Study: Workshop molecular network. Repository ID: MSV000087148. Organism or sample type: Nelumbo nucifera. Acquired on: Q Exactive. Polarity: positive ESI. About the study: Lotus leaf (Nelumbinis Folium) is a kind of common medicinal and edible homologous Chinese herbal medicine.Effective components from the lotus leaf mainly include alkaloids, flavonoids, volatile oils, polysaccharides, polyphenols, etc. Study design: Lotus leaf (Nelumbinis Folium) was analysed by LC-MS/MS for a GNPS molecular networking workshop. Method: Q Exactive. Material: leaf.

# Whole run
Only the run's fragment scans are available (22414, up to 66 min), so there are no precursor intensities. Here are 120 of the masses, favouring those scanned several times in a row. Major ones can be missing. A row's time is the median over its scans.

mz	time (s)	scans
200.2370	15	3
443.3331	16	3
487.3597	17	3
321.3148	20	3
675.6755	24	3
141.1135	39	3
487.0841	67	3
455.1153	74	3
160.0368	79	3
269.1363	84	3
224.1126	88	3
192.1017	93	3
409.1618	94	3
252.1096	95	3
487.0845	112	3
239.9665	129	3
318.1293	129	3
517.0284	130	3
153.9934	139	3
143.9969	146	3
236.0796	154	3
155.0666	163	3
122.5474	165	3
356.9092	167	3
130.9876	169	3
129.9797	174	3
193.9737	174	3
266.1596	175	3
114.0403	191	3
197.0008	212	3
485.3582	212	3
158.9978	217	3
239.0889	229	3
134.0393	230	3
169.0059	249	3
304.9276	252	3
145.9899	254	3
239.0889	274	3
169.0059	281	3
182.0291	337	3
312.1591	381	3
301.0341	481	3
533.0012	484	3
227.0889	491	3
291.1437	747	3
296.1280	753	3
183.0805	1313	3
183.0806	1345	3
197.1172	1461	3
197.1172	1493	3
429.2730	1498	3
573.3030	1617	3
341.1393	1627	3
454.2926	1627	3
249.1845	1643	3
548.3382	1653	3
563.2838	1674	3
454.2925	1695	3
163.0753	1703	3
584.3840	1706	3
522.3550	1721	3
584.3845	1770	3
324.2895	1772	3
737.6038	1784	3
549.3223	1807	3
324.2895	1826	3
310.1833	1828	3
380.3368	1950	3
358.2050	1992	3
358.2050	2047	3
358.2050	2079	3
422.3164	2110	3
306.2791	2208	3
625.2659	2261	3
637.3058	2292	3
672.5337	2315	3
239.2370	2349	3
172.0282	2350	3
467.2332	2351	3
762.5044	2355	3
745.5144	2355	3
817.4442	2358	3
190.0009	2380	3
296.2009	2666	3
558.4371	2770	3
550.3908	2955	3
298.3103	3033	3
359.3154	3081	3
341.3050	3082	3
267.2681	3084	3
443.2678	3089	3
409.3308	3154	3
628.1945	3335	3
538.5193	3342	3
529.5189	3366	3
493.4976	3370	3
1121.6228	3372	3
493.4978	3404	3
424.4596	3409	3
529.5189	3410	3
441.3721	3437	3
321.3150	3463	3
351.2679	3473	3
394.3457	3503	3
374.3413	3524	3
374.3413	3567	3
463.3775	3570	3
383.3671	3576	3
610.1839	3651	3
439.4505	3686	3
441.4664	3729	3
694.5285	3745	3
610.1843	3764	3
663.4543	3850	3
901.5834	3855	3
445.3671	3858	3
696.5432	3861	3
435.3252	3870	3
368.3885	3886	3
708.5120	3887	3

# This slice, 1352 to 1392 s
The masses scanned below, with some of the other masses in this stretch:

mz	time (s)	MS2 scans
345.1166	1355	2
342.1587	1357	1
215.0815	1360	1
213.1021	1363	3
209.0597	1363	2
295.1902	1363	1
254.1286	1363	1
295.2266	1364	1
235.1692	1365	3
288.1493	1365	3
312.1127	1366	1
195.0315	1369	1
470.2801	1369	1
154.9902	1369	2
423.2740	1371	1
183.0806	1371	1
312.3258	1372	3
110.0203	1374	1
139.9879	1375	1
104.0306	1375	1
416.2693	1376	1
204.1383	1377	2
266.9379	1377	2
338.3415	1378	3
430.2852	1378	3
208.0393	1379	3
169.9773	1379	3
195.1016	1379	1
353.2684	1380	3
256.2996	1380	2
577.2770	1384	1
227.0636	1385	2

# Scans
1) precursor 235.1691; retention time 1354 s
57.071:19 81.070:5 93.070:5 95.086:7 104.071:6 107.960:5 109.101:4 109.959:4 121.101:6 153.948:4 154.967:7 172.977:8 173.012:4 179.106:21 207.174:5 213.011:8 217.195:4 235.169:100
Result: Ion formula C15H23O2+; adduct and structure open.
Fragment ions:
  235.169: C15H23O2+ precursor
  207.174: C14H23O+ (CO lost)
  179.106: C11H15O2+ (C4H8 lost)
  121.101: C9H13+
  109.101: C8H13+
  95.086: C7H11+
  93.070: C7H9+
  81.070: C6H9+
  57.071: C4H9+

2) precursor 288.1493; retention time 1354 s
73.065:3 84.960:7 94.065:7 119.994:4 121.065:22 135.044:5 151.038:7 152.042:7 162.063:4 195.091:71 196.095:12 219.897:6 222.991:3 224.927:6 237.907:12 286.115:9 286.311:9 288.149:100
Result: Ion C19H18N3+, likely [M+H]+ of C19H17N3; structure open.

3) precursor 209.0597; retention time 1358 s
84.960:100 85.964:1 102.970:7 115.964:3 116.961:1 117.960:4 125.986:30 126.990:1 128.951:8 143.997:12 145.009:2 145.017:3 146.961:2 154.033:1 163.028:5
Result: Probably not a sample metabolite as such: calcium adduct ion, CaC8H13N2O2+.

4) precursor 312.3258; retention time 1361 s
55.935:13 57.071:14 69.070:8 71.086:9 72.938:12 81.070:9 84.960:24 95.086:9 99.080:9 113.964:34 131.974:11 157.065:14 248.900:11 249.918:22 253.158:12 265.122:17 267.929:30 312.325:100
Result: Tentative composition C20H42NO+. The call may need more than this one scan. Some main peaks are unassigned, so the spectrum may be mixed.

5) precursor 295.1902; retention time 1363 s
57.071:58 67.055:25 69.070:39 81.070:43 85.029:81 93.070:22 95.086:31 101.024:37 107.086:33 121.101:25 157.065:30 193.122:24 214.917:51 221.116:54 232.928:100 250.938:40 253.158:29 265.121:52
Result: Ion C17H27O4+, likely [M+H]+ of C17H26O4; structure open.
Fragment ions:
  193.122: C12H17O2+
  157.065: C11H9O+
  121.101: C9H13+
  107.086: C8H11+
  101.024: C4H5O3+
  95.086: C7H11+
  93.070: C7H9+
  85.029: C4H5O2+
  81.070: C6H9+
  69.070: C5H9+
  67.055: C5H7+
  57.071: C4H9+

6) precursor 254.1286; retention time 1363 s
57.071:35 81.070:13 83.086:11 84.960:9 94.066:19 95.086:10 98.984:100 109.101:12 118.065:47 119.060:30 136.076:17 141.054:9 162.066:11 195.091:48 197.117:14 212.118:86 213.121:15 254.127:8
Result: Ion C15H16N3O+, likely [M+H]+ of C15H15N3O; structure open. Likely class: Benzene and substituted derivatives.
Candidates for C15H15N3O [M+H]+, with the chance of each:
  N-(N,N'-diphenylcarbamimidoyl)acetamide, CC(=O)NC(=Nc1ccccc1)Nc1ccccc1 0.12
  CC(=O)N(C(N)=Nc1ccccc1)c1ccccc1 (in silico) 0.04
  none of these 0.84
Fragment ions:
  254.127: C15H16N3O+ precursor
  212.118: C13H14N3+ (C2H2O lost)
  195.091: C13H11N2+ (C2H5NO lost)
  162.066: C8H8N3O+ (C7H8 lost)
  136.076: C8H10NO+
  119.060: C7H7N2+
  118.065: C8H8N+
  95.086: C7H11+
  94.066: C6H8N+
  83.086: C6H11+
  81.070: C6H9+
  57.071: C4H9+

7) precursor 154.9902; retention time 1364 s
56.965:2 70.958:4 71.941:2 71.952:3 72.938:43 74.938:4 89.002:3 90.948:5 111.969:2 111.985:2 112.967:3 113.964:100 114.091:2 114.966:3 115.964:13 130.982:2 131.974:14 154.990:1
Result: Reads as inorganic or metal-containing ion.

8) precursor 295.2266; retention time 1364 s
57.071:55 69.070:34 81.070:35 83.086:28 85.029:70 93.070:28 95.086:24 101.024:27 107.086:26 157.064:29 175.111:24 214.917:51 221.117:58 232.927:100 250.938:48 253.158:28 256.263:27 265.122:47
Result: Ion formula C18H31O3+; adduct and structure open.
Fragment ions:
  107.086: C8H11+
  101.024: C4H5O3+
  95.086: C7H11+
  93.070: C7H9+
  85.029: C4H5O2+
  83.086: C6H11+
  81.070: C6H9+
  69.070: C5H9+
  57.071: C4H9+

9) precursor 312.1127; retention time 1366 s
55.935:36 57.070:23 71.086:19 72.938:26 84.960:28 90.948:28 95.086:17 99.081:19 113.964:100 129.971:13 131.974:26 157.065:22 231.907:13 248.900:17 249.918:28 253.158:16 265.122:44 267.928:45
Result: Probably not a sample metabolite as such: iron adduct ion, FeC13H24N2O3+.

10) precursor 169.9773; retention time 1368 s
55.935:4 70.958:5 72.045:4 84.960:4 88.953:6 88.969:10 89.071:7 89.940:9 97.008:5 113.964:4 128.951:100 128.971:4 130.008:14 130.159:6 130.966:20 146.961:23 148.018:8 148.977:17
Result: Reads as inorganic or metal-containing ion.

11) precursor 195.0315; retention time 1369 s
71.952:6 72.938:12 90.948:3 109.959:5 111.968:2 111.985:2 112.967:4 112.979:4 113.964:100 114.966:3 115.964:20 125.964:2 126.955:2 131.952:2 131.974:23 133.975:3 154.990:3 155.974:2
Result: Reads as inorganic or metal-containing ion.

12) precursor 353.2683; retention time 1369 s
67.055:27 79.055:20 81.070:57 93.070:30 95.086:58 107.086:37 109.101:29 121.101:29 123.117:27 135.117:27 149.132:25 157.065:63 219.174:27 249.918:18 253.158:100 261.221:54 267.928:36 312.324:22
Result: Ion formula C21H37O4+; adduct and structure open.
Fragment ions:
  261.221: C18H29O+ (C3H8O3 lost)
  219.174: C15H23O+
  157.065: C11H9O+
  149.132: C11H17+
  135.117: C10H15+
  123.117: C9H15+
  121.101: C9H13+
  109.101: C8H13+
  107.086: C8H11+
  95.086: C7H11+
  93.070: C7H9+
  81.070: C6H9+
  79.055: C6H7+
  67.055: C5H7+

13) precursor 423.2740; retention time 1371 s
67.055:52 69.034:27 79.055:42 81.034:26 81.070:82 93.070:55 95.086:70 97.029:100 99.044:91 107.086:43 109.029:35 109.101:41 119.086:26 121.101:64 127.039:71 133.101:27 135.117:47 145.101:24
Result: Ion formula C24H39O6+; adduct and structure open.
Fragment ions:
  145.101: C11H13+
  135.117: C10H15+
  133.101: C10H13+
  127.039: C6H7O3+
  121.101: C9H13+
  119.086: C9H11+
  109.101: C8H13+
  109.029: C6H5O2+
  107.086: C8H11+
  99.044: C5H7O2+
  97.029: C5H5O2+
  95.086: C7H11+
  93.070: C7H9+
  81.070: C6H9+
  81.034: C5H5O+
  79.055: C6H7+
  69.034: C4H5O+
  67.055: C5H7+

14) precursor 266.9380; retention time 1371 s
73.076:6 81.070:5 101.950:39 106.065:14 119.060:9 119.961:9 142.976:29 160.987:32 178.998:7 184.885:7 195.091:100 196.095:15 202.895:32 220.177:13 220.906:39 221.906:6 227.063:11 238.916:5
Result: Formula: undetermined. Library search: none.

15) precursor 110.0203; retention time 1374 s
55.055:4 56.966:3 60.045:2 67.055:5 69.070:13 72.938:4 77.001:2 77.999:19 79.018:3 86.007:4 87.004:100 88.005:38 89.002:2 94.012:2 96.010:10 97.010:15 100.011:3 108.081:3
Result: Reads as inorganic or metal-containing ion. This scan alone may not settle the call.

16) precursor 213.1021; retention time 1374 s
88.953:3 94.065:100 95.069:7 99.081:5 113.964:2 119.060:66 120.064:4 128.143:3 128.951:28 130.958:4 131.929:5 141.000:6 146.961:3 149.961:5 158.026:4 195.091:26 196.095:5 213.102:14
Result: Likely 1,3-Diphenylurea, O=C(Nc1ccccc1)Nc1ccccc1 (C13H12N2O, [M+H]+). Likely class: Benzene and substituted derivatives.
Candidates for C13H12N2O [M+H]+, with the chance of each:
  1,3-Diphenylurea, O=C(Nc1ccccc1)Nc1ccccc1 0.73
  none of these 0.27
Fragment ions:
  213.102: C13H13N2O+ precursor
  195.091: C13H11N2+ (H2O lost)
  119.060: C7H7N2+ (C6H6O lost)
  94.065: C6H8N+ (*Nc1ccccc1)

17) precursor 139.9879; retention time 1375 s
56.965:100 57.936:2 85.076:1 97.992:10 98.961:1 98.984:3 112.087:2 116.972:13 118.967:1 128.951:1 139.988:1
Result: Reads as inorganic or metal-containing ion.

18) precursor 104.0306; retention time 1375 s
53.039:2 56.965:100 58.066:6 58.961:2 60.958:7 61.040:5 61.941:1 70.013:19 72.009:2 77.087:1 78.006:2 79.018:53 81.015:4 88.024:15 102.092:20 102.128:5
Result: Formula: undetermined. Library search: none.

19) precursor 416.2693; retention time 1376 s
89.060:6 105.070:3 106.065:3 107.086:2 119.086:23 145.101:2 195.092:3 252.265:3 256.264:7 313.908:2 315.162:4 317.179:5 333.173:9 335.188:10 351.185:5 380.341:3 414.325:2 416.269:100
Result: Ion C27H34N3O+, likely [M+H]+ of C27H33N3O; structure open.

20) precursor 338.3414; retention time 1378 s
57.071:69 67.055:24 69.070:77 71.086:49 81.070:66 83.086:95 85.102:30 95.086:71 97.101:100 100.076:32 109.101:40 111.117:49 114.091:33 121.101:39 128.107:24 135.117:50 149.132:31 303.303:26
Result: Ion C22H44NO+, likely [M+H]+ of C22H43NO; structure open. Likely class: Fatty Acyls.
Fragment ions:
  149.132: C11H17+
  135.117: C10H15+
  128.107: C7H14NO+
  121.101: C9H13+
  114.091: C6H12NO+
  111.117: C8H15+
  109.101: C8H13+
  100.076: C5H10NO+
  97.101: C7H13+
  95.086: C7H11+
  85.102: C6H13+
  83.086: C6H11+
  81.070: C6H9+
  71.086: C5H11+
  69.070: C5H9+
  67.055: C5H7+
  57.071: C4H9+

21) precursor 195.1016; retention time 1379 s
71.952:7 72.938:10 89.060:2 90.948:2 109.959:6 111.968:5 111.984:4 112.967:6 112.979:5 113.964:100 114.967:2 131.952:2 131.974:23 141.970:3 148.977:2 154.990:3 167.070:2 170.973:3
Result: Tentative composition C11H15O3+. Some main peaks are unassigned, so the spectrum may be mixed.

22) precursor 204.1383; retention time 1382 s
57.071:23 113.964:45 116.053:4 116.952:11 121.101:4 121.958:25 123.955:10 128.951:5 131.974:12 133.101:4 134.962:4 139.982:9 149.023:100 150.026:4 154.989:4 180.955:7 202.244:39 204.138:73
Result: Tentative composition C13H18NO+. Some main peaks are unassigned, so the spectrum may be mixed.

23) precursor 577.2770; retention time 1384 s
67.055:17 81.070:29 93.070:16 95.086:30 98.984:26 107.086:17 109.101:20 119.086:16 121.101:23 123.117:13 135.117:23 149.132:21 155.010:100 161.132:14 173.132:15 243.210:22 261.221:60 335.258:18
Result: Tentative composition C27H46O11P+.
Fragment ions:
  335.258: C21H35O3+
  261.221: C18H29O+
  243.210: C18H27+
  173.132: C13H17+
  161.132: C12H17+
  155.010: C3H8O5P+
  149.132: C11H17+
  135.117: C10H15+
  123.117: C9H15+
  121.101: C9H13+
  119.086: C9H11+
  109.101: C8H13+
  107.086: C8H11+
  98.984: H4O4P+
  95.086: C7H11+
  93.070: C7H9+
  81.070: C6H9+
  67.055: C5H7+

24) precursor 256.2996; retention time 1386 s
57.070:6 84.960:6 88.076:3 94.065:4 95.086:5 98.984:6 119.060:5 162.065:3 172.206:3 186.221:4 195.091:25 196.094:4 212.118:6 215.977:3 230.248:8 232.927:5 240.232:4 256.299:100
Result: Tentative composition C17H38N+. The call may need more than this one scan.

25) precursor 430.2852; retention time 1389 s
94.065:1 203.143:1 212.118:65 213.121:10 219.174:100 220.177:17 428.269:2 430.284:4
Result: Tentative composition C28H36N3O+.
Candidates for C28H35N3O [M+H]+, with the chance of each:
  CC(C)(C)c1cc(CNC(=Nc2ccccc2)Nc2ccccc2)cc(C(C)(C)C)c1O (in silico) 0.13
  none of these 0.87
Fragment ions:
  430.284: C28H36N3O+ precursor
  219.174: C15H23O+
  212.118: C13H14N3+

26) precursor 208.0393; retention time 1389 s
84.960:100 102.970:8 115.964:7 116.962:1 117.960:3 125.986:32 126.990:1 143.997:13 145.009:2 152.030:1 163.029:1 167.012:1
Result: Probably not a sample metabolite as such: calcium adduct ion, CaC7H10N3O2+.

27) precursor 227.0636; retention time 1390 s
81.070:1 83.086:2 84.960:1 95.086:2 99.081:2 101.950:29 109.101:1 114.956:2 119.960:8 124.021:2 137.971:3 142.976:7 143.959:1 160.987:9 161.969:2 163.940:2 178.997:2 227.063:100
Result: Formula: undetermined. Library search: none.

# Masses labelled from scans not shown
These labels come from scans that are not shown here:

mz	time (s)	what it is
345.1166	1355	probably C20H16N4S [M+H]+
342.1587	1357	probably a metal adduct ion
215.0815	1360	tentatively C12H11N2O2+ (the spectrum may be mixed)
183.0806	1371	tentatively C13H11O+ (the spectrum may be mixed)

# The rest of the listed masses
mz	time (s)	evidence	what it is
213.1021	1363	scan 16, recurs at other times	likely 1,3-Diphenylurea, C13H12N2O [M+H]+, usually a lab contaminant (perhaps background, or a peak's tail)
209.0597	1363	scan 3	probably a calcium adduct ion
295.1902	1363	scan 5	probably C17H26O4 [M+H]+
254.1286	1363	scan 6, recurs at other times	probably C15H15N3O [M+H]+ (perhaps background, or a peak's tail)
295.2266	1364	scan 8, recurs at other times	C18H31O3+ (perhaps background, or a peak's tail)
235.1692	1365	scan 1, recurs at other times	C15H23O2+ (perhaps background, or a peak's tail)
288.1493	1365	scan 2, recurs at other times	probably C19H17N3 [M+H]+ (perhaps background, or a peak's tail)
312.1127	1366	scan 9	probably an iron adduct ion
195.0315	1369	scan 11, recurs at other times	probably an inorganic or metal-containing ion (perhaps background, or a peak's tail)
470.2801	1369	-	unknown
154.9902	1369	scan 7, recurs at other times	probably an inorganic or metal-containing ion (perhaps background, or a peak's tail)
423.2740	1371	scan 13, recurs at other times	C24H39O6+ (perhaps background, or a peak's tail)
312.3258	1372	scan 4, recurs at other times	tentatively C20H42NO+ (the spectrum may be mixed) (perhaps background, or a peak's tail)
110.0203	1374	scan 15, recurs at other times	probably an inorganic or metal-containing ion (perhaps background, or a peak's tail)
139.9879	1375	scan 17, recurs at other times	probably an inorganic or metal-containing ion (perhaps background, or a peak's tail)
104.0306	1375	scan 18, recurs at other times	unknown (perhaps background, or a peak's tail)
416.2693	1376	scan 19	probably C27H33N3O [M+H]+
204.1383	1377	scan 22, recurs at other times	tentatively C13H18NO+ (the spectrum may be mixed) (perhaps background, or a peak's tail)
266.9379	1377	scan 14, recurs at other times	unknown (perhaps background, or a peak's tail)
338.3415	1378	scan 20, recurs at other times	probably C22H43NO [M+H]+ (perhaps background, or a peak's tail)
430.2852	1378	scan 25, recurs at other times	tentatively C28H36N3O+ (perhaps background, or a peak's tail)
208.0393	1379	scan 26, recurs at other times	probably a calcium adduct ion (perhaps background, or a peak's tail)
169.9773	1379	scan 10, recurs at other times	probably an inorganic or metal-containing ion (perhaps background, or a peak's tail)
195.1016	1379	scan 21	tentatively C11H15O3+ (the spectrum may be mixed)
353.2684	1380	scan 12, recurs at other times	C21H37O4+ (perhaps background, or a peak's tail)
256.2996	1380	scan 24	tentatively C17H38N+
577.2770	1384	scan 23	tentatively C27H46O11P+
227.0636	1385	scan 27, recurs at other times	unknown (perhaps background, or a peak's tail)